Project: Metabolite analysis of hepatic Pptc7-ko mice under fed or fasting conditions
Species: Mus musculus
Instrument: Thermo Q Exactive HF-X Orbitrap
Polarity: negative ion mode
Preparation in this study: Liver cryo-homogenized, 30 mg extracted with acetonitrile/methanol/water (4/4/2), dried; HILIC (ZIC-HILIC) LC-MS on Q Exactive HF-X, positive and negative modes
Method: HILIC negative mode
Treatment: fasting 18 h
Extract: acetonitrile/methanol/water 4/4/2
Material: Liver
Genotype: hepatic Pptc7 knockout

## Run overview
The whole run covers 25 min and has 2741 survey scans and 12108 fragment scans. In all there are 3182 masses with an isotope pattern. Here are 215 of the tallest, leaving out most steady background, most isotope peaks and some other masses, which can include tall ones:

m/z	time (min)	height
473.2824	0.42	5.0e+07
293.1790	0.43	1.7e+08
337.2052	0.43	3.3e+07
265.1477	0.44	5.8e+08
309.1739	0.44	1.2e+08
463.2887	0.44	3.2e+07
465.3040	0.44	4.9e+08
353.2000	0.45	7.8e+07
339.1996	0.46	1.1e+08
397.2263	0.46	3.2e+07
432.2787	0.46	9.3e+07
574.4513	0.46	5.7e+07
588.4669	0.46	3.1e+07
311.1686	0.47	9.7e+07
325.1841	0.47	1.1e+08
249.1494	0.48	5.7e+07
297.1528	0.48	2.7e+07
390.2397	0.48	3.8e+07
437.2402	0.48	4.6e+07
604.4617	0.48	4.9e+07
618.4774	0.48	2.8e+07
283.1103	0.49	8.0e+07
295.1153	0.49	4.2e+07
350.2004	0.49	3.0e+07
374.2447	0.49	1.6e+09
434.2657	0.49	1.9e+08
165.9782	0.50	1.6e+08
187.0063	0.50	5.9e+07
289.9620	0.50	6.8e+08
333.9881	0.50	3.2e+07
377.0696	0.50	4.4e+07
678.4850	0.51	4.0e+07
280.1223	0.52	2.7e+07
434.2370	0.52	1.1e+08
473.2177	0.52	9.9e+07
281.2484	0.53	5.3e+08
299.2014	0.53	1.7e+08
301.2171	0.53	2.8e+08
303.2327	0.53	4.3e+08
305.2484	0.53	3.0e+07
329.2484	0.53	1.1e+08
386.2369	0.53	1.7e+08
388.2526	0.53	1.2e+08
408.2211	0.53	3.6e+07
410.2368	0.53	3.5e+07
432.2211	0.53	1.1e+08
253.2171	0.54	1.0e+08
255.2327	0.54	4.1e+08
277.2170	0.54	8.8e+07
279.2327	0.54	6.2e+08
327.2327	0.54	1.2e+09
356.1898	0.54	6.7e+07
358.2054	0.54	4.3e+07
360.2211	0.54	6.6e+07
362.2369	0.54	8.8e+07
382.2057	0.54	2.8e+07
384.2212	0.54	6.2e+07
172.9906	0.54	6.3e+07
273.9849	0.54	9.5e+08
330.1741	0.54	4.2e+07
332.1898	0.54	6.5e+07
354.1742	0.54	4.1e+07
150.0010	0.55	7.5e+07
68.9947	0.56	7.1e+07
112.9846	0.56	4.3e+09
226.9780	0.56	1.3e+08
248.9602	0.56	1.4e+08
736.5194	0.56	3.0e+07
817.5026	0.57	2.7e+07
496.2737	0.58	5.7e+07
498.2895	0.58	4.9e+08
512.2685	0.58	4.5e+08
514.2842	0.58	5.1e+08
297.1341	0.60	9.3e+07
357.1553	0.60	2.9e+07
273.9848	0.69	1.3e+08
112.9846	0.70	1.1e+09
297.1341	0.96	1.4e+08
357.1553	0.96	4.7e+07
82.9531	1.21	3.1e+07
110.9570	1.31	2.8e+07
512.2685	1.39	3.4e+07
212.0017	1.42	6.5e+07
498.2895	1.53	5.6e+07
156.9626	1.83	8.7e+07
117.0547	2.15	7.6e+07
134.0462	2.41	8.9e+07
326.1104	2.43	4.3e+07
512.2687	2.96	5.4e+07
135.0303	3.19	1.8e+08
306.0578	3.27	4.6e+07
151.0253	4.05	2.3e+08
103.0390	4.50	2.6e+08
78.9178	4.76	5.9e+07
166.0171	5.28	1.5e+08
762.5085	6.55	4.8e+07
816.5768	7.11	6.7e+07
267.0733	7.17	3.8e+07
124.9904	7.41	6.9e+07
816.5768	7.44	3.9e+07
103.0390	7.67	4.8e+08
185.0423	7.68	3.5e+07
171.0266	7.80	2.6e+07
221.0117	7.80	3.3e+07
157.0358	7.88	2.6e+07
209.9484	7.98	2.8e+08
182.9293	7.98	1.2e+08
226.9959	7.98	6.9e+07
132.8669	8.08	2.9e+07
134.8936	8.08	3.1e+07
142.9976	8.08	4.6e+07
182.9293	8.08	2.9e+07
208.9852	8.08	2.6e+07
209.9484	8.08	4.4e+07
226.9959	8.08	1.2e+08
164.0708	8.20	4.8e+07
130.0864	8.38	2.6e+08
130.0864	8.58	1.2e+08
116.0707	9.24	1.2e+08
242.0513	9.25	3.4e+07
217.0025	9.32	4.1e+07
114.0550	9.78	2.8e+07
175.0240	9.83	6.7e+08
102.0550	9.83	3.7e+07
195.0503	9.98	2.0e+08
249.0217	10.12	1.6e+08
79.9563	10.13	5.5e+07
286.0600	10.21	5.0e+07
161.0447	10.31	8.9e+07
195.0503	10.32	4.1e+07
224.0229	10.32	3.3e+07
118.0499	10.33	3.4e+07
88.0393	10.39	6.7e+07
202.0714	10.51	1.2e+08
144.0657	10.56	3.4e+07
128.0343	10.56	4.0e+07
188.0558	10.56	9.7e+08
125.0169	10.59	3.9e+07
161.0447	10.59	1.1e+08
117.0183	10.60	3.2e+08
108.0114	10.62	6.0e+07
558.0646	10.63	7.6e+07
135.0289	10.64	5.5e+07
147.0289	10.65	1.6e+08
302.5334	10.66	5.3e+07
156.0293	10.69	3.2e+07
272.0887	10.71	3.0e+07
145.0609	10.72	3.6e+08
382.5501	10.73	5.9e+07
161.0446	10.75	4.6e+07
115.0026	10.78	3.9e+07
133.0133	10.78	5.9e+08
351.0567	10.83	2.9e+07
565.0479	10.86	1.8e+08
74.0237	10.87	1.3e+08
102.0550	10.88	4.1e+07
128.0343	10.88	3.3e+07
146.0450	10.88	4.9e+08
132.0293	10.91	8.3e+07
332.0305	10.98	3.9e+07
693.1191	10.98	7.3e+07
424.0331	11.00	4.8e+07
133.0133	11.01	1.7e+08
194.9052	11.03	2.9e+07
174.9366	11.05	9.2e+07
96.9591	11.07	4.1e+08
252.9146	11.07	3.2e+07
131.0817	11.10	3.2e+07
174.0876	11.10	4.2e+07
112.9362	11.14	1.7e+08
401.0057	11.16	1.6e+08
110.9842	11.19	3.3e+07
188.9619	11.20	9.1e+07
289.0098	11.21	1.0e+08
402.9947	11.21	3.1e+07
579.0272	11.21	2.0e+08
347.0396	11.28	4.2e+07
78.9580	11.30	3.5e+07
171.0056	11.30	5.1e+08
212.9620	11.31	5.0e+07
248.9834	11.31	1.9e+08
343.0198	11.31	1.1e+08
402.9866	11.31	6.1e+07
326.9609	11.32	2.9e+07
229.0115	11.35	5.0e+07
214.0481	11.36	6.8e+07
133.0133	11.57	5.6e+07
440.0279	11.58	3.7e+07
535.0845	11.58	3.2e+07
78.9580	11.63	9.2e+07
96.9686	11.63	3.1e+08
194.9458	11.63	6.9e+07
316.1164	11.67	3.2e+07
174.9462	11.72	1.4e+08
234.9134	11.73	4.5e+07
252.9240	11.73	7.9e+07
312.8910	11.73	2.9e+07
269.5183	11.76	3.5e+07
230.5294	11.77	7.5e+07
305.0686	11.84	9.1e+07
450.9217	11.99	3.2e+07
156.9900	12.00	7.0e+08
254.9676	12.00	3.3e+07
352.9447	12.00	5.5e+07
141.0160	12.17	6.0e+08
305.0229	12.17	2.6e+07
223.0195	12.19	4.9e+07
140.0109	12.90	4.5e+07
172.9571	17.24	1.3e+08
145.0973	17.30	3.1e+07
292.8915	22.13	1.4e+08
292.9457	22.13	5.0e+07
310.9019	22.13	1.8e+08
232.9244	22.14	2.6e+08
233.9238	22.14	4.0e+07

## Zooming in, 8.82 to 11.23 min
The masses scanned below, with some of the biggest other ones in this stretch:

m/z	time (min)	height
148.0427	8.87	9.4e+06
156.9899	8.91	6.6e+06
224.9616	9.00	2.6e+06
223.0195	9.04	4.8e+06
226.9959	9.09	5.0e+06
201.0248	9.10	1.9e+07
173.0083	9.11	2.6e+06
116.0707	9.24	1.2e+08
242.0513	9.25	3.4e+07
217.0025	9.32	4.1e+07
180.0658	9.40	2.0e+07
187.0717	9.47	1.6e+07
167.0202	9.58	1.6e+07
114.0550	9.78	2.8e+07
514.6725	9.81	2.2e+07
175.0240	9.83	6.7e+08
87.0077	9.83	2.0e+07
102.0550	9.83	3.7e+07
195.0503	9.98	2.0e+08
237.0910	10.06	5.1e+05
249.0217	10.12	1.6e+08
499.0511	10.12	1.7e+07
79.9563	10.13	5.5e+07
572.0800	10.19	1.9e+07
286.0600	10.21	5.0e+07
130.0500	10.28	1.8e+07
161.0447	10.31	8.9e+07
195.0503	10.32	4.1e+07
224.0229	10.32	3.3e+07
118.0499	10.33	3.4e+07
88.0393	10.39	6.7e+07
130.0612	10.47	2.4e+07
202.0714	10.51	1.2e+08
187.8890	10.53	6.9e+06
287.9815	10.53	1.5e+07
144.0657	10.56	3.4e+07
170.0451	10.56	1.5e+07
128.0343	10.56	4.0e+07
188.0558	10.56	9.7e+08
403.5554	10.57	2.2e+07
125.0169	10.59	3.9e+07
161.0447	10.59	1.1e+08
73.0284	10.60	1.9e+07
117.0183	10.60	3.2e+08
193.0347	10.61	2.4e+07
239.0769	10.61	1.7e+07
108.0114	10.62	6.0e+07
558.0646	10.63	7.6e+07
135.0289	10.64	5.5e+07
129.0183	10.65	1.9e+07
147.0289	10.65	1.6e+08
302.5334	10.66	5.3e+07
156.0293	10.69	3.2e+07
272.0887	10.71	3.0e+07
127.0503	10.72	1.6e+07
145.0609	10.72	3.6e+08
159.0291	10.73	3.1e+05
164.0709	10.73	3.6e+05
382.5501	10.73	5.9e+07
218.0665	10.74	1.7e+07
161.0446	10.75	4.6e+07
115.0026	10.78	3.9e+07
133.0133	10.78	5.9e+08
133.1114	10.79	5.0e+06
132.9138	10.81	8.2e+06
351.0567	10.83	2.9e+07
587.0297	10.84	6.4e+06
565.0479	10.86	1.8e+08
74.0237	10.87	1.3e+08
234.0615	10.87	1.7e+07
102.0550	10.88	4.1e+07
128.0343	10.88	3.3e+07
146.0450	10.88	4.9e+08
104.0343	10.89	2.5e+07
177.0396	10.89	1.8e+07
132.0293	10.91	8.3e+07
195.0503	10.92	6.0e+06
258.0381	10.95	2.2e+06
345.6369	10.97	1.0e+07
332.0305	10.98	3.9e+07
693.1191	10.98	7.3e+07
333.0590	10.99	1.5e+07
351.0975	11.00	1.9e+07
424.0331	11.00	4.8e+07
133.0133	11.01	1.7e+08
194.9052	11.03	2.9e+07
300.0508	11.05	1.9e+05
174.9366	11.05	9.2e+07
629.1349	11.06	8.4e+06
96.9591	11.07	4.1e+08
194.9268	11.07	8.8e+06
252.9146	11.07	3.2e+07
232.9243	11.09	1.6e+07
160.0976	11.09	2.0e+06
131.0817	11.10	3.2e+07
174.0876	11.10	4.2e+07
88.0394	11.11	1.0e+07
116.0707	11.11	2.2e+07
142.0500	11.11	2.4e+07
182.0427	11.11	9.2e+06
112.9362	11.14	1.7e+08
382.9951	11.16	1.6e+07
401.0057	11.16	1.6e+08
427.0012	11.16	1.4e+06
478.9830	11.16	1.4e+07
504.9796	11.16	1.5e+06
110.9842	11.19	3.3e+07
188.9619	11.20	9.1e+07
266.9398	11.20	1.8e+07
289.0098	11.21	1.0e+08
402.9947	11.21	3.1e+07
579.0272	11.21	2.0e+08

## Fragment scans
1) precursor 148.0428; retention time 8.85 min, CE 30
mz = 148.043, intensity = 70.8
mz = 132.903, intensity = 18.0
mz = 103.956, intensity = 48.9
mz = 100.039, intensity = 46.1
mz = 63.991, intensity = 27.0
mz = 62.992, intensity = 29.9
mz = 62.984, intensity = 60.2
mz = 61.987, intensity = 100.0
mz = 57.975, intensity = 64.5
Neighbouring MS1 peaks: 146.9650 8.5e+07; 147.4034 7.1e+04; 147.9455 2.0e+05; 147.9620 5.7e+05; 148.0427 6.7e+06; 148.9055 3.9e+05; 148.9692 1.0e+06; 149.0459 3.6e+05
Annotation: Mass differences fit CH4S to 100.039.

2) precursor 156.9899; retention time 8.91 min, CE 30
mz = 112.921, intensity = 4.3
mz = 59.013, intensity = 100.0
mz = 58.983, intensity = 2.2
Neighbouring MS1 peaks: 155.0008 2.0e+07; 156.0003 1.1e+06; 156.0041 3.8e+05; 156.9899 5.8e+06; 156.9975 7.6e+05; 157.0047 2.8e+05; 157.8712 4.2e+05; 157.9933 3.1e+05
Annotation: Mass differences fit H3PO4 to 59.013.

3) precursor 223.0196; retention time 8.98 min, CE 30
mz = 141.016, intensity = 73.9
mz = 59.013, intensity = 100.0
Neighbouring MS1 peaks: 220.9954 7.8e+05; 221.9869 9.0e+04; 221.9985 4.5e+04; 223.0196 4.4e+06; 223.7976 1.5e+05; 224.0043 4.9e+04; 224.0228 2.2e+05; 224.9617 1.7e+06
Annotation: Reads as salt cluster ion (C6H9O6Na2-). Estimated probability 0.97.

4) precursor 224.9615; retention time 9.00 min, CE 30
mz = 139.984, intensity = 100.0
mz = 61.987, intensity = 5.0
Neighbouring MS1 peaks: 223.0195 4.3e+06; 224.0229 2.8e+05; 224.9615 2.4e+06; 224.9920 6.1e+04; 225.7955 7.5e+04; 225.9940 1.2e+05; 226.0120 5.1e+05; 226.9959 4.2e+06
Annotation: Reads as inorganic or metal-containing ion. Estimated probability 0.80.

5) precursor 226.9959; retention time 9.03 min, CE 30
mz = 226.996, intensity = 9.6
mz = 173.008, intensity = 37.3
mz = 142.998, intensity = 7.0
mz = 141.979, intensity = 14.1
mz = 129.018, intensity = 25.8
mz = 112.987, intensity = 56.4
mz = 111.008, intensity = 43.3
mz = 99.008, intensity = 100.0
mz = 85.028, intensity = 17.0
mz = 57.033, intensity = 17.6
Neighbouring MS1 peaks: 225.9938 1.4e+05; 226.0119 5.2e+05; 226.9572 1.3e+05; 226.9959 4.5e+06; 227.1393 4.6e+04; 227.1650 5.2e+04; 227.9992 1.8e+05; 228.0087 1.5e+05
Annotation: C6H8ClO7-; most likely C6H9ClO7 as [M-H]-. No structure assigned. Estimated probability 0.81.
Annotated peaks:
- 226.996 C6H8ClO7- (precursor)
- 173.008 C6H5O6-
- 142.998 C5H3O5-
- 129.018 C5H5O4-
- 112.987 C4HO4-
- 111.008 C5H3O3-
- 99.008 C4H3O3-
- 85.028 C4H5O2-
- 57.033 C3H5O-
Ranked candidates:
- O=C1OC(C(O)CO)C2(O)OC12O as [M+Cl]-, p=0.08
- 5-[(1S)-1,2-dihydroxyethyl]-4-hydroperoxyoxolane-2,3-dione, O=C1OC(C(O)CO)C(OO)C1=O as [M+Cl]-, p=0.07
- 5-[(1S)-1,2-dihydroxyethyl]-3,3-dihydroxyoxolane-2,4-dione, O=C1OC(C(O)CO)C(=O)C1(O)O as [M+Cl]-, p=0.06
- O=C(O)C(O)C(O)C(Cl)C(O)C(=O)O as [M-H]- (in silico), p=0.04
- other, p=0.75

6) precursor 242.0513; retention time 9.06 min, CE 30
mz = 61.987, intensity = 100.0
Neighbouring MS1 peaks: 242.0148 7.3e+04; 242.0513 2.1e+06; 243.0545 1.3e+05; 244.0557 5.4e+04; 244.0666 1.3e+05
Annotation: Ion formula probably C6H12NO9-. This scan alone may not settle the call. Estimated probability 0.72.

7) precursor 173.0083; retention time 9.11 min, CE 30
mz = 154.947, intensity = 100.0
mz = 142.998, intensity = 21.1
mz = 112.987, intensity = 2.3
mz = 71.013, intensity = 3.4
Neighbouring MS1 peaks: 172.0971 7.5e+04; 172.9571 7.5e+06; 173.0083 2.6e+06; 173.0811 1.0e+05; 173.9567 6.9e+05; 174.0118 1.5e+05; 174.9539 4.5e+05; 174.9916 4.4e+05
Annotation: The ion is C6H5O6-. This scan alone may not settle the call. Some main peaks are unassigned, so the spectrum may be mixed. The spectrum may be mixed.

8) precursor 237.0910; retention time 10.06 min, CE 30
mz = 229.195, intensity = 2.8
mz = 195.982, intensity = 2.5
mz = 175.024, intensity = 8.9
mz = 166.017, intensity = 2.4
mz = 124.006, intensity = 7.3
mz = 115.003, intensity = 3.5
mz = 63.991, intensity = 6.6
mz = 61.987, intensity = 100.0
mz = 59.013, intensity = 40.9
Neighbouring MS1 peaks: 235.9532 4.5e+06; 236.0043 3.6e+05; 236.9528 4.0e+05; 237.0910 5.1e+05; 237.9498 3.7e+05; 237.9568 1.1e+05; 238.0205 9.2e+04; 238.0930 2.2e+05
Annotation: Unassigned.

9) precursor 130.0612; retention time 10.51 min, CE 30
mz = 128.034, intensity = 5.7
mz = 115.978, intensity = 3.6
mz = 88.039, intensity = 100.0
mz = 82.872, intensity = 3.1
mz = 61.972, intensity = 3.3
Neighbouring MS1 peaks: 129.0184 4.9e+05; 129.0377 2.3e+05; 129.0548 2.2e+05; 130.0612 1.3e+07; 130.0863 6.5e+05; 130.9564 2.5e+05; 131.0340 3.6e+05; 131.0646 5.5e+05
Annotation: No confident match or formula.

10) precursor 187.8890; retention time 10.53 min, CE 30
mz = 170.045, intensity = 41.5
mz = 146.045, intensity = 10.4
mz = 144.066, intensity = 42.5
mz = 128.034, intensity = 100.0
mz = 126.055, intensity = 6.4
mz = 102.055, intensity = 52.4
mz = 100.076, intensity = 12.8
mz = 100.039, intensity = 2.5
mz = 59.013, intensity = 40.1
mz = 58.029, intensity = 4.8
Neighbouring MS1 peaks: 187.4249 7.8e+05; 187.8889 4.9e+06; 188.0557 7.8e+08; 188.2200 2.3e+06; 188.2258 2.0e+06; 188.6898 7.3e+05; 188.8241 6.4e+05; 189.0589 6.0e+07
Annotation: Reads as multiply charged ion. Another ion of the same compound would help confirm this. Estimated probability 0.90. The spectrum may be mixed.

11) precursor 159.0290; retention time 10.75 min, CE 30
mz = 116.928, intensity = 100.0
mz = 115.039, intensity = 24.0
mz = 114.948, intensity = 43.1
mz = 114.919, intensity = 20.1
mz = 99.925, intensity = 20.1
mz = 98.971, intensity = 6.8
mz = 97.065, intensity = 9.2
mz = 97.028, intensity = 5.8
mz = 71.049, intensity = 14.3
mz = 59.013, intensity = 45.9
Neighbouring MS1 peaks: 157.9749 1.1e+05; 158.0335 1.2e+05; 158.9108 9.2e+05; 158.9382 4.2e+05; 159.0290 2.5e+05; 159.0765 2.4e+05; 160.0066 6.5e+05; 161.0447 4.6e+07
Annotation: The ion is C6H7O5-. The spectrum may be mixed.

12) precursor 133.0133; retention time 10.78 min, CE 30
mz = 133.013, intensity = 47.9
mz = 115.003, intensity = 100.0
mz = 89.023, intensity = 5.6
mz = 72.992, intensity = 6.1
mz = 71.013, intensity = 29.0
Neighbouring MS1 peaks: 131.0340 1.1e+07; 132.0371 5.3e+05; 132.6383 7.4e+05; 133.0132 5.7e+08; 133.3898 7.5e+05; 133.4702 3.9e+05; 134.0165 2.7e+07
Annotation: [M-H]- of C4H6O5; probably Malic acid, O=C(O)CC(O)C(=O)O or a near isomer. Estimated probability 0.82.
Annotated peaks:
- 133.013 C4H5O5- (precursor)
- 115.003 C4H3O4-
- 89.023 C3H5O3-
- 72.992 C2HO3-
- 71.013 C3H3O2-
Ranked candidates for C4H6O5 [M-H]-:
- Malic acid, O=C(O)CC(O)C(=O)O, p=0.36
- 2,3-dihydroxy-4-oxobutanoic acid, O=CC(O)C(O)C(=O)O, p=0.09
- 2,4,4-trihydroxybut-3-enoic acid, O=C(O)C(O)C=C(O)O, p=0.08
- 3,4,4-trihydroxybut-2-enoic acid, O=C(O)C=C(O)C(O)O, p=0.04
- other, p=0.43

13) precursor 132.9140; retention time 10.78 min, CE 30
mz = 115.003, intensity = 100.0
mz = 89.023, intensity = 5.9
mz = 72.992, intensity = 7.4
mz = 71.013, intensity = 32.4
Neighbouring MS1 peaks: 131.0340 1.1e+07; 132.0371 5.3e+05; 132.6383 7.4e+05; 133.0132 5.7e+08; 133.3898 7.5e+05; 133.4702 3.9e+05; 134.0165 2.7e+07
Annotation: Unknown. The spectrum may be mixed.

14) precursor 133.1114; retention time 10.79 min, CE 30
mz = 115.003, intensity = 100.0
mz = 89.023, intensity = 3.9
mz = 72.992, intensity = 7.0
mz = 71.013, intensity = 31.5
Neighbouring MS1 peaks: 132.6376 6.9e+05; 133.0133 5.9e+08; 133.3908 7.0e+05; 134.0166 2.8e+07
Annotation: No annotation. The spectrum may be mixed.

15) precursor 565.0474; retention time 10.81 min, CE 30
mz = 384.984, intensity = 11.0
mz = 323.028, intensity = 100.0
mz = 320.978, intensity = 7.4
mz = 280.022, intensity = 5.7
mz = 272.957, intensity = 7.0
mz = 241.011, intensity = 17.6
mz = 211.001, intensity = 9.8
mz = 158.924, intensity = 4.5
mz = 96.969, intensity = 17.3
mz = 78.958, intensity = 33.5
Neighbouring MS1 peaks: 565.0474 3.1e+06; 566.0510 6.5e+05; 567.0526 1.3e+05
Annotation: [M-H]-, C15H24N2O17P2, O=c1ccn(C2OC(COP(=O)(O)OP(=O)(O)OC3OC(CO)C(O)C(O)C3O)C(O)C2O)c(=O)[nH]1, Uridine diphosphate glucose [level 2] No standard was run, so an isomer is possible. (Nucleosides, nucleotides, and analogues / Pyrimidine nucleotides).
Annotated peaks:
- 384.984 C14H11O9P2-
- 323.028 C7H17O10P2-
- 211.001 C5H8O7P-
- 96.969 H2O4P-
- 78.958 O3P-

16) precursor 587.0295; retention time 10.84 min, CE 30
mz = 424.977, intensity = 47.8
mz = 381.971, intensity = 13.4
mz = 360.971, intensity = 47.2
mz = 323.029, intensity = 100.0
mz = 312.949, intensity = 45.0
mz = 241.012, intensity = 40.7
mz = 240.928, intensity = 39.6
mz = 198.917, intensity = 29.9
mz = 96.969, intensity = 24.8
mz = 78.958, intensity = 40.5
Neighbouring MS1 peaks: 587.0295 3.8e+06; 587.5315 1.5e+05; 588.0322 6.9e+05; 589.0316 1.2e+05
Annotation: Comes out with scan 15, and the two masses fit one molecule, C15H24N2O17P2, as [M-H]- there and [M+Na-2H]- here. [M+Na-2H]- of C15H24N2O17P2; probably Uridine diphosphate glucose, O=c1nc(O)ccn1C1OC(COP(=O)(O)OP(=O)(O)OC2OC(CO)C(O)C(O)C2O)C(O)C1O or a near isomer. Estimated probability 0.83. Likely class: Pyrimidine nucleotides. Another ion of the same compound would help confirm this.
Annotated peaks:
- 381.971 C10H10NO11P2-
- 240.928 C4H3O8P2-
- 96.969 H2O4P-
- 78.958 O3P-

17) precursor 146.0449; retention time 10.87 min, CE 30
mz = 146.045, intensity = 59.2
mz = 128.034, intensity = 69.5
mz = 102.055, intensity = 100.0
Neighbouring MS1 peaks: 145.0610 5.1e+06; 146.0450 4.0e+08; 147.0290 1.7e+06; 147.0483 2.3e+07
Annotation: Best structure, with high confidence: glutamic acid, NC(CCC(=O)O)C(=O)O (C5H9NO4, [M-H]-). Estimated probability 0.96. Likely class: Carboxylic acids and derivatives.
Annotated peaks:
- 146.045 C5H8NO4- (precursor)
- 128.034 C5H6NO3-
- 102.055 C4H8NO2-
Ranked candidates for C5H9NO4 [M-H]-:
- glutamic acid, NC(CCC(=O)O)C(=O)O, p=0.96
- other, p=0.04

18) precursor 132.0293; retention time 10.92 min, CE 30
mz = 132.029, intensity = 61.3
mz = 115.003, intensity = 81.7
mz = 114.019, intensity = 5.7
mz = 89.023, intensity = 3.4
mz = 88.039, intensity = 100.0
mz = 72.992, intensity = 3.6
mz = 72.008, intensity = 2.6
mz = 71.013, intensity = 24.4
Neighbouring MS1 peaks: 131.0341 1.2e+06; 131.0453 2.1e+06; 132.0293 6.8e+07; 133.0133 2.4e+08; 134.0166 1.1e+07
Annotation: [M-H]- of C4H7NO4; a weak lead is Aspartic acid, NC(CC(=O)O)C(=O)O or something close to it. Estimated probability 0.59.
Annotated peaks:
- 132.029 C4H6NO4- (precursor)
- 115.003 C4H3O4-
- 114.019 C4H4NO3-
- 88.039 C3H6NO2-
- 71.013 C3H3O2-
Ranked candidates for C4H7NO4 [M-H]-:
- Aspartic acid, NC(CC(=O)O)C(=O)O, p=0.48
- 4-amino-2-hydroxy-4-oxobutanoic acid, NC(=O)CC(O)C(=O)O, p=0.09
- other, p=0.43

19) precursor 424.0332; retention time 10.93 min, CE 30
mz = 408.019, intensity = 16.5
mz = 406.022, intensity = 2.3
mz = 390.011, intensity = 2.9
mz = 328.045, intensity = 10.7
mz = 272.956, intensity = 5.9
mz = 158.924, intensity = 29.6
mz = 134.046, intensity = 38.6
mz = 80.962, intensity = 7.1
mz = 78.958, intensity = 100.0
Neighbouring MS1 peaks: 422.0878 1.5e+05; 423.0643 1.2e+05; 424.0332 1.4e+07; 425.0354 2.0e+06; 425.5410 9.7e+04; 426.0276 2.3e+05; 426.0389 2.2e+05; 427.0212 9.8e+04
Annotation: Ion formula probably C11H15N5O9PS-. This scan alone may not settle the call. Estimated probability 0.72.
Annotated peaks:
- 134.046 C5H4N5-
- 78.958 O3P-
Ranked candidates for C11H16N5O9PS [M-H]-:
- Nc1ncnc2c1ncn2C1OC(COP(=O)(O)CS(=O)(=O)O)C(O)C1O, p=0.13
- other, p=0.87

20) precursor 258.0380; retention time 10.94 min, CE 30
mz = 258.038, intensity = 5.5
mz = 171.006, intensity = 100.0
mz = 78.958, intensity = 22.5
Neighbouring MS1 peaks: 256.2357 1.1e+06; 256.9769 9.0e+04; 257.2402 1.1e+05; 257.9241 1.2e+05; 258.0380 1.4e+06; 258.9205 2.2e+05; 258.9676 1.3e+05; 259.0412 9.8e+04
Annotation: [M-H]- of C6H14NO8P; best candidate, uncertain: glycero-3-phosphoserine, NC(COP(=O)(O)OCC(O)CO)C(=O)O. Estimated probability 0.63. Likely class: Glycerophospholipids.
Annotated peaks:
- 258.038 C6H13NO8P- (precursor)
- 171.006 C3H8O6P-
- 78.958 O3P-
Ranked candidates for C6H14NO8P [M-H]-:
- glycero-3-phosphoserine, NC(COP(=O)(O)OCC(O)CO)C(=O)O, p=0.63
- NC(COP(=O)(O)OC(CO)CO)C(=O)O, p=0.05
- other, p=0.32

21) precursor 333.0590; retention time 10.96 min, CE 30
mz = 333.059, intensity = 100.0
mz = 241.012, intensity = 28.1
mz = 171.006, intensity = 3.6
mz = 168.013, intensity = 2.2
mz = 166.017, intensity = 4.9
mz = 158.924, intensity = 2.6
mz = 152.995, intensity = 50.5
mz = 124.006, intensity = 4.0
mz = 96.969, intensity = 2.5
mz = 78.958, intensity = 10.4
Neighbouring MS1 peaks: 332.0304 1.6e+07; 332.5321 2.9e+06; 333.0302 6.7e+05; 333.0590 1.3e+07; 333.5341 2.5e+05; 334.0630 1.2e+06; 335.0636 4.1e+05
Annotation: Mass differences fit C6H12O6 to 152.995. Formula candidates: C10H14N4O7P- 0.11.

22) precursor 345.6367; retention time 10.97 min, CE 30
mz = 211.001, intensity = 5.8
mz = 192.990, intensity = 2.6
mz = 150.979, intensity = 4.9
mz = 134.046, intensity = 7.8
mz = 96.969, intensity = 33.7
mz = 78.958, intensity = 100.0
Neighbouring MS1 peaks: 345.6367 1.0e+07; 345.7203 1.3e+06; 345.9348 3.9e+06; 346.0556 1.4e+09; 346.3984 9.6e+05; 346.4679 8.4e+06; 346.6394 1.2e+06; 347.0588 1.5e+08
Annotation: Reads as inorganic or metal-containing ion. Estimated probability 0.80. The spectrum may be mixed.

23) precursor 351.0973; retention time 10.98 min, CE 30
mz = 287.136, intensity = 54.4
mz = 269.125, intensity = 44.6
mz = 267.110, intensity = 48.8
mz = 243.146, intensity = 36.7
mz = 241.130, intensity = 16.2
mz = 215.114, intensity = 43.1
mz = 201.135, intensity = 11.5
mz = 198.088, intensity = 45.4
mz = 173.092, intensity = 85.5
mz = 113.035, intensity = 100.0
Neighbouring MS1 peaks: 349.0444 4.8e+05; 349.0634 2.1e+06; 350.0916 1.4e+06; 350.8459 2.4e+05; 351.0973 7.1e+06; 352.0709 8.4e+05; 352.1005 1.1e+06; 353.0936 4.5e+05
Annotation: Unknown.

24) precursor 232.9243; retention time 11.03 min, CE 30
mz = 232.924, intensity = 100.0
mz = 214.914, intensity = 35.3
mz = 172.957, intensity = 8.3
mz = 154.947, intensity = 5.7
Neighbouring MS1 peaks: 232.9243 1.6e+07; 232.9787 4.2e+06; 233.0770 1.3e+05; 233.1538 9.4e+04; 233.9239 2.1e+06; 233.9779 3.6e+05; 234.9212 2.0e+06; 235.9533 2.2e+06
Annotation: Reads as inorganic or metal-containing ion. Estimated probability 0.80.

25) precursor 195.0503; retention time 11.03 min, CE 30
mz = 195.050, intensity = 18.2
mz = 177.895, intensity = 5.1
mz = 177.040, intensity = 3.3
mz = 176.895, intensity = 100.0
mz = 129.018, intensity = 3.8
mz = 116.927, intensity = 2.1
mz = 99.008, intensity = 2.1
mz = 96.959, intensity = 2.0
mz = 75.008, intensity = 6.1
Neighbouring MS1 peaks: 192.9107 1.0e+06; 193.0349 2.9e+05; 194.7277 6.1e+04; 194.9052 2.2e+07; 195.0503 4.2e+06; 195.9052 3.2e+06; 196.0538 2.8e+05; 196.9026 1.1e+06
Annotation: Ion formula probably C6H11O7-. The spectrum may be mixed.

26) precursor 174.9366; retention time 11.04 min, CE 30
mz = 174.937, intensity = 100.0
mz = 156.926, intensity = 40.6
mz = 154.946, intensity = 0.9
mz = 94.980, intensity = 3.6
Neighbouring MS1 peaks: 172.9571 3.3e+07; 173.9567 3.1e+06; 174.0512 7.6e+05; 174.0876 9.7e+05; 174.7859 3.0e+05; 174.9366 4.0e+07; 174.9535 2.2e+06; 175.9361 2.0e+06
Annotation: Reads as inorganic or metal-containing ion. Estimated probability 0.80.

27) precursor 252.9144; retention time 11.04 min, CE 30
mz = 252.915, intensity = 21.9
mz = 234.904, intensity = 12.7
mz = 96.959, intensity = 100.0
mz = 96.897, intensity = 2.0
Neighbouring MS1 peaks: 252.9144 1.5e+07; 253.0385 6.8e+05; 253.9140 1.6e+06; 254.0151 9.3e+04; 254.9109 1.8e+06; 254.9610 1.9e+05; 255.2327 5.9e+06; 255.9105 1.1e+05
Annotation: Reads as inorganic or metal-containing ion. Estimated probability 0.80.

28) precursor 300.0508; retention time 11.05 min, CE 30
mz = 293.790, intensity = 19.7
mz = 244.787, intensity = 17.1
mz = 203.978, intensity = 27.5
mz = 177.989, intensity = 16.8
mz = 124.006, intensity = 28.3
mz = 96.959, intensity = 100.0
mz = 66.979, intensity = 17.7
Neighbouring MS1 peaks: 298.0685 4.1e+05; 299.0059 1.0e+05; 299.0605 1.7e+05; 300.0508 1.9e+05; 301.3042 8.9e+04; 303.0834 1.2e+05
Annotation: Reads as inorganic or metal-containing ion. Estimated probability 0.65.

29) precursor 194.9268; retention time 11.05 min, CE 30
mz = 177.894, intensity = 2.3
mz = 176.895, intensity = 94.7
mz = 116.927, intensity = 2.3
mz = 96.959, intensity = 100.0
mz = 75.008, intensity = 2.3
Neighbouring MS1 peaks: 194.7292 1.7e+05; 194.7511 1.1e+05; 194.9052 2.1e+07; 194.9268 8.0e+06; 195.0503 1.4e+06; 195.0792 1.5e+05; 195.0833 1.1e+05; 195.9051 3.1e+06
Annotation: Reads as inorganic or metal-containing ion. Estimated probability 0.80. The spectrum may be mixed.

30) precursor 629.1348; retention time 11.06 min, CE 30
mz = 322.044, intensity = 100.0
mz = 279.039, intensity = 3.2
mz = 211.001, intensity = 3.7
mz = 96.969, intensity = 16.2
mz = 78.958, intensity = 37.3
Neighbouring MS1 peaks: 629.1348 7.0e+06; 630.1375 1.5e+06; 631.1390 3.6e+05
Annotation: Formula candidates: C20H30N4O17P- 0.67. The first would be C20H31N4O17P as [M-H]-. Under C20H30N4O17P-: peaks explained: 96.969 H2O4P-, 78.958 O3P-.

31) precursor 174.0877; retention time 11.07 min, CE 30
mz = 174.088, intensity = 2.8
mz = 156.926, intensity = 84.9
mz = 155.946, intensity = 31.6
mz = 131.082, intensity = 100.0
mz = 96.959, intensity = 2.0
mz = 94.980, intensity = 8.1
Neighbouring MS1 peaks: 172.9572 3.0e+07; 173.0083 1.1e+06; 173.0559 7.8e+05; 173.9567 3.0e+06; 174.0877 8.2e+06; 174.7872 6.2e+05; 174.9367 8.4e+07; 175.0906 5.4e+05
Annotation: Likely Citrulline, NC(=O)NCCCC(N)C(=O)O (C6H13N3O3, [M-H]-). Some main peaks are unassigned, so the spectrum may be mixed.

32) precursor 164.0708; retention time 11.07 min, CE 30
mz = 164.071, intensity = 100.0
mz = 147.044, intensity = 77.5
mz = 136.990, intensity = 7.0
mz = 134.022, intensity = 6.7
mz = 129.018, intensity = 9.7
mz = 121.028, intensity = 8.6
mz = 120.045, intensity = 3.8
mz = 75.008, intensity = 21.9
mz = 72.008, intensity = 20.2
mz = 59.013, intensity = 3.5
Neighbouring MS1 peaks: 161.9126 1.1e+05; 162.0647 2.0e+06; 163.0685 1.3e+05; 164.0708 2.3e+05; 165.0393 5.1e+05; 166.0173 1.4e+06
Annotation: C9H10NO2-; most likely C9H11NO2 as [M-H]-. No structure assigned. Estimated probability 0.88.
Annotated peaks:
- 164.071 C9H10NO2- (precursor)
- 147.044 C9H7O2-
- 121.028 C7H5O2-
- 120.045 C7H6NO-
- 72.008 C2H2NO2-
- 59.013 C2H3O2-
Ranked candidates for C9H11NO2 [M-H]-:
- Phenylalanine, NC(Cc1ccccc1)C(=O)O, p=0.23
- other, p=0.77

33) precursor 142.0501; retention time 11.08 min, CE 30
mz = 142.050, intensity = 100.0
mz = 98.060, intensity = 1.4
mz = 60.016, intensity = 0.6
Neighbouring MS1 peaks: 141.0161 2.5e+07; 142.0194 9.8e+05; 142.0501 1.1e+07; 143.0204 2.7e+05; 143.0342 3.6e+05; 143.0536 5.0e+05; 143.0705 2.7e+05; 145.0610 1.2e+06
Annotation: Ion formula probably C6H8NO3-. This scan alone may not settle the call. Estimated probability 0.84.
Annotated peaks:
- 142.050 C6H8NO3- (precursor)
- 98.060 C5H8NO-

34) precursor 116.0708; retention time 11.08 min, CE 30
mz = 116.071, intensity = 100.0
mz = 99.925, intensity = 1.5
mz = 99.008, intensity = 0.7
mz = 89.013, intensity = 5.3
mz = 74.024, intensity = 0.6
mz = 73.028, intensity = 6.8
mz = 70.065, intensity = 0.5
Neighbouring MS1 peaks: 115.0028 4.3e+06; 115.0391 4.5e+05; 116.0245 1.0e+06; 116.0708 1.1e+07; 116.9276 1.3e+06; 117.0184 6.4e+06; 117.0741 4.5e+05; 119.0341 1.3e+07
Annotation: Unassigned.

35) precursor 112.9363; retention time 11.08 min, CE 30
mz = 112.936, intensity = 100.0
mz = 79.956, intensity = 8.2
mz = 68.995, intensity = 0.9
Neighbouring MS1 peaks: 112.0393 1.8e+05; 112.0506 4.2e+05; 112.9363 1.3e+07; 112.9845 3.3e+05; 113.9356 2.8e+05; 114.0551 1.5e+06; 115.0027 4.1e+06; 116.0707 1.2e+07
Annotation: Reads as inorganic or metal-containing ion. This scan alone may not settle the call. Estimated probability 0.77.

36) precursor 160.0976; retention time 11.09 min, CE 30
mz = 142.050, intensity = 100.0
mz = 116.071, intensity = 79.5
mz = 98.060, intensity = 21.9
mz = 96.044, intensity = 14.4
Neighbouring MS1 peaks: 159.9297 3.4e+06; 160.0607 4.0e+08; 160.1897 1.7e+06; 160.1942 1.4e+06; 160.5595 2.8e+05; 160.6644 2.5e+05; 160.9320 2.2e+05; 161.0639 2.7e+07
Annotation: No confident match or formula. The spectrum may be mixed.

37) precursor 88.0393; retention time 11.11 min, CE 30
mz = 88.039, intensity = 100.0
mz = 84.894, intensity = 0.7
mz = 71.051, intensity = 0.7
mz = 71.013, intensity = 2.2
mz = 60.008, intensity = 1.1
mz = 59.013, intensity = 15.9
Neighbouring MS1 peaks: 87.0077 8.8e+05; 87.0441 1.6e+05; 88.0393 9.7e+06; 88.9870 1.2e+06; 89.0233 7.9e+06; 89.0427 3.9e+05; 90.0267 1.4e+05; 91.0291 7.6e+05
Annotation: Mass differences fit NH3 to 71.013.

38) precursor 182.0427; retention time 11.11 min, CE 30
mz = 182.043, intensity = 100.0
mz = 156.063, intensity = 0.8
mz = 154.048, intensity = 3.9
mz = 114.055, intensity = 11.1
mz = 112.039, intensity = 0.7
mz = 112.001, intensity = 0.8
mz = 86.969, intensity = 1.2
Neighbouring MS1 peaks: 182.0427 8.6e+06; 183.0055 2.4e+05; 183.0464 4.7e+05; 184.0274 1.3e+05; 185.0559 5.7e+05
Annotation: C6H9NNaO4-; most likely C6H11NO4 as [M+Na-2H]-. No structure assigned. Another ion of the same compound would help confirm this. Estimated probability 0.81.
Annotated peaks:
- 182.043 C6H9NNaO4- (precursor)
- 154.048 C5H9NNaO3-
- 114.055 C5H8NO2-
- 112.039 C5H6NO2-
- 112.001 C2H3NNaO3-

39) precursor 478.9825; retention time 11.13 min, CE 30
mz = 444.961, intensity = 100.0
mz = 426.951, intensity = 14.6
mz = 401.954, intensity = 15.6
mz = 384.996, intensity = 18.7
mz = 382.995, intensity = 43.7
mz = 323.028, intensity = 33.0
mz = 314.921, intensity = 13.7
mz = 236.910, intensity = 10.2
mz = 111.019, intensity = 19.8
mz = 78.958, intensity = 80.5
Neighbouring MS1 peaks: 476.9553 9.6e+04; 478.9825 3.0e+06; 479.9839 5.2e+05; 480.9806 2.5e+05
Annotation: Reads as inorganic or metal-containing ion. Estimated probability 0.80.

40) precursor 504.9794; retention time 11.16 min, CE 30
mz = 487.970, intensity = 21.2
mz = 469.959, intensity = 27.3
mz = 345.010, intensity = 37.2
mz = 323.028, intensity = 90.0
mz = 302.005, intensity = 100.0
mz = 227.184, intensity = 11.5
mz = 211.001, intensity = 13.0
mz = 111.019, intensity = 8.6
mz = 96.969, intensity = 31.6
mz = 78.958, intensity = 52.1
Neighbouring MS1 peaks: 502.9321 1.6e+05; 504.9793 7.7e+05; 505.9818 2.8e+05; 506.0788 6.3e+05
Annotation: Reads as inorganic or metal-containing ion. This scan alone may not settle the call. Estimated probability 0.78.

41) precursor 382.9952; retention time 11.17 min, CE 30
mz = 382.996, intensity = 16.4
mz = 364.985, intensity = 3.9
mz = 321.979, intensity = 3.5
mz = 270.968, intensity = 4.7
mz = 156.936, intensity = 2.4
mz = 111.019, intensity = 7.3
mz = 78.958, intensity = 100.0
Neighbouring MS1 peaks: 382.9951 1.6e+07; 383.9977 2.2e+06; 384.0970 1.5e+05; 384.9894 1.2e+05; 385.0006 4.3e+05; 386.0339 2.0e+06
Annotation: Reads as inorganic or metal-containing ion. Estimated probability 0.80.

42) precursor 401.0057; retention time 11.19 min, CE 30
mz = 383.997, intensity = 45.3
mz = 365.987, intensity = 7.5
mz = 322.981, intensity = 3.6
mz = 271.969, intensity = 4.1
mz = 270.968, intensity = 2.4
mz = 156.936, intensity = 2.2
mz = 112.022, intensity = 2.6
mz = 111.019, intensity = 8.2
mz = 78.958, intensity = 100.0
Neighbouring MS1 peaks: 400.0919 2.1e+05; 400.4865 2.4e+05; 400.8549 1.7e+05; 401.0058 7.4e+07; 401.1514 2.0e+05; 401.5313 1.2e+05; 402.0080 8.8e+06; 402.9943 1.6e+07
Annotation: Reads as inorganic or metal-containing ion. Estimated probability 0.80.

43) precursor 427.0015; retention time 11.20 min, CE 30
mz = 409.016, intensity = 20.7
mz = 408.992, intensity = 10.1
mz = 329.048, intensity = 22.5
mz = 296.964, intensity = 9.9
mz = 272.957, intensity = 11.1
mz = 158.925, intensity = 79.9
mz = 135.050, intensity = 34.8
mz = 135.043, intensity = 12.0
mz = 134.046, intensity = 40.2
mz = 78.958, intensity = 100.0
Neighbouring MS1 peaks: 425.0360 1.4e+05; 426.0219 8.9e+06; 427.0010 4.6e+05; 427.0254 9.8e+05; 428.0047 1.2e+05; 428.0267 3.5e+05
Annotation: Reads as inorganic or metal-containing ion. This scan alone may not settle the call. Estimated probability 0.78. The spectrum may be mixed.

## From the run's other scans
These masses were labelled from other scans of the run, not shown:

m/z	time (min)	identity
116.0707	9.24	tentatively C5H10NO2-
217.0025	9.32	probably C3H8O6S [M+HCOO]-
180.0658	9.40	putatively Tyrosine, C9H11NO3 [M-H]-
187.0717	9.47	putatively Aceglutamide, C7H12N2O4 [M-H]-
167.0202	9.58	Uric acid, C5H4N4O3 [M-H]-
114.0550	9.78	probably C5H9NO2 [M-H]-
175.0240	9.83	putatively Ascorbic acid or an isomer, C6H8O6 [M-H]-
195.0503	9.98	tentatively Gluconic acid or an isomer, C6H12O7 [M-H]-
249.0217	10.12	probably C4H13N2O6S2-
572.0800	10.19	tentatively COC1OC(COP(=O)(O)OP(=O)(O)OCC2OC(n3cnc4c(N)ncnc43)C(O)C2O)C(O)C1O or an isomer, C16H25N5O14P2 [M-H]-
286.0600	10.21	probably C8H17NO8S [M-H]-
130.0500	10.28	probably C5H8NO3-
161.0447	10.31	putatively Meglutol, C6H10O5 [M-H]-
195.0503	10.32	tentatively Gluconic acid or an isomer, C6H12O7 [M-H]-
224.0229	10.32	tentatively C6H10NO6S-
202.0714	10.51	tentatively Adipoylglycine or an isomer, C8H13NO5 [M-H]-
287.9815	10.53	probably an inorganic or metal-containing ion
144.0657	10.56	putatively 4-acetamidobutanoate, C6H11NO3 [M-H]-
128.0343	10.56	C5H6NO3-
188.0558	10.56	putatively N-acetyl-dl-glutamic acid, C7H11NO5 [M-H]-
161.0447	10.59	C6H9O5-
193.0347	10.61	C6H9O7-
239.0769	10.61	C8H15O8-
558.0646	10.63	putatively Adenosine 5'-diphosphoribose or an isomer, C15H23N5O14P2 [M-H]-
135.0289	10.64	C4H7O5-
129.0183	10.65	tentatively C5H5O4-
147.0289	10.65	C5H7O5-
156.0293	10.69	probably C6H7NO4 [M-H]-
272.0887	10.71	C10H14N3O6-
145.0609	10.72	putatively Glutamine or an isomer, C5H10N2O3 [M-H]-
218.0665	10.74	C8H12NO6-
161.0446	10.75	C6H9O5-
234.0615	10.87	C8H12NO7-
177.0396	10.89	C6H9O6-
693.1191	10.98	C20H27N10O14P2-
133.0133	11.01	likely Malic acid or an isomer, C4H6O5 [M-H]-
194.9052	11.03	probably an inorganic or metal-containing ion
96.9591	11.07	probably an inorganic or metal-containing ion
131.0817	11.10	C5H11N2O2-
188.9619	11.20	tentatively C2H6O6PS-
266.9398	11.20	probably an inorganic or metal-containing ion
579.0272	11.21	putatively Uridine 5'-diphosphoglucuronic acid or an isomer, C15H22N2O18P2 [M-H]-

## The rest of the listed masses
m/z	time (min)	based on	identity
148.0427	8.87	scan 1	no label
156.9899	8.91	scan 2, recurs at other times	no label (perhaps background, or a peak's tail)
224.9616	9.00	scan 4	probably an inorganic or metal-containing ion
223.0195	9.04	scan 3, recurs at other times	probably a salt cluster ion (perhaps background, or a peak's tail)
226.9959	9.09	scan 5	probably C6H9ClO7 [M-H]-
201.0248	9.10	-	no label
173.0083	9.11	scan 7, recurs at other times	probably C6H5O6- (the spectrum may be mixed) (perhaps background, or a peak's tail)
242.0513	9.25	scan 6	tentatively C6H12NO9-
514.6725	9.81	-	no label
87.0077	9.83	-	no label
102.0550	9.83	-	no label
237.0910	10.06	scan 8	no label
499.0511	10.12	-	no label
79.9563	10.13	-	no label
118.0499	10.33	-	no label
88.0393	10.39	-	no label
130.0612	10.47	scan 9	no label
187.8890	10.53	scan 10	probably a multiply charged ion
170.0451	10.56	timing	probably [M-H-H2O]- of the molecule that gives 188.0558 (putatively N-acetyl-dl-glutamic acid)
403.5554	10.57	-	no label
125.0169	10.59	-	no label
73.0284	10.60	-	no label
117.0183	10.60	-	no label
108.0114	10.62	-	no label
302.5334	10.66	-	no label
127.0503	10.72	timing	probably [M-H-H2O]- of the molecule that gives 145.0609 (putatively Glutamine or an isomer)
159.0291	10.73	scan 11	probably C6H7O5- (the spectrum may be mixed)
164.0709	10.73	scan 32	probably C9H11NO2 [M-H]-
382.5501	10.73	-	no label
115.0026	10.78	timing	probably an in-source fragment of the molecule that gives 133.0133 (likely Malic acid or an isomer)
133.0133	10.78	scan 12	likely Malic acid or an isomer, C4H6O5 [M-H]-
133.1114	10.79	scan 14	no label
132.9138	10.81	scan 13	no label
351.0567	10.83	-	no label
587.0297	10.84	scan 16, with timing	probably [M+Na-2H]- of the molecule that gives 565.0479 (putatively Uridine diphosphate glucose or an isomer)
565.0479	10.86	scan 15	putatively Uridine diphosphate glucose or an isomer, C15H24N2O17P2 [M-H]-
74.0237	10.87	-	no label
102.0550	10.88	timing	probably an in-source fragment of the molecule that gives 146.0450 (glutamic acid)
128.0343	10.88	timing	probably [M-H-H2O]- of the molecule that gives 146.0450 (glutamic acid)
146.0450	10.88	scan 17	glutamic acid, C5H9NO4 [M-H]-
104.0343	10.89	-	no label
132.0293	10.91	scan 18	tentatively Aspartic acid or an isomer, C4H7NO4 [M-H]-
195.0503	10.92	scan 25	tentatively C6H11O7- (the spectrum may be mixed)
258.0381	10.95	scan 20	tentatively glycero-3-phosphoserine, C6H14NO8P [M-H]-
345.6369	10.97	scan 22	probably an inorganic or metal-containing ion
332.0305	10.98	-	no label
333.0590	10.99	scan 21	no label
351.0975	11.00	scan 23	no label
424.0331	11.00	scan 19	tentatively C11H15N5O9PS-
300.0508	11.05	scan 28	probably an inorganic or metal-containing ion
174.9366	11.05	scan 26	probably an inorganic or metal-containing ion
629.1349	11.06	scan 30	no label
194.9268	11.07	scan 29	probably an inorganic or metal-containing ion
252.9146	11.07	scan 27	probably an inorganic or metal-containing ion
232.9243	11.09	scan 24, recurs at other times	probably an inorganic or metal-containing ion (perhaps background, or a peak's tail)
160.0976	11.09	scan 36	no label
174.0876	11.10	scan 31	likely Citrulline, C6H13N3O3 [M-H]- (the spectrum may be mixed)
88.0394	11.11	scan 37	no label
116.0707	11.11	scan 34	no label
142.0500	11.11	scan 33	tentatively C6H8NO3-
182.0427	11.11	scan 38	probably C6H11NO4 [M+Na-2H]-
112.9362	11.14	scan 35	probably an inorganic or metal-containing ion
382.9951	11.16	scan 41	probably an inorganic or metal-containing ion
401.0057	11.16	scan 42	probably an inorganic or metal-containing ion
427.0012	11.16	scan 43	probably an inorganic or metal-containing ion
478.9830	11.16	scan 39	probably an inorganic or metal-containing ion
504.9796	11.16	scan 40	probably an inorganic or metal-containing ion
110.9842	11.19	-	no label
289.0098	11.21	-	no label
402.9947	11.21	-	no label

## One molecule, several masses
- At 10.56 min, 2 masses probably come from one molecule, putatively N-acetyl-dl-glutamic acid (C7H11NO5): 188.0558 [M-H]- and 170.0451 [M-H-H2O]-.
- At 10.72 min, 2 masses probably come from one molecule, putatively Glutamine or an isomer (C5H10N2O3): 145.0609 [M-H]- and 127.0503 [M-H-H2O]-.
- At 10.78 min, 2 masses probably come from one molecule, likely Malic acid or an isomer (C4H6O5): 133.0133 [M-H]- and 115.0026 fragment.
- At 10.86 min, 2 masses probably come from one molecule, putatively Uridine diphosphate glucose or an isomer (C15H24N2O17P2): 565.0479 [M-H]- and 587.0297 [M+Na-2H]-.
- At 10.88 min, 3 masses probably come from one molecule, glutamic acid (C5H9NO4): 146.0450 [M-H]-, 128.0343 [M-H-H2O]- and 102.0550 fragment.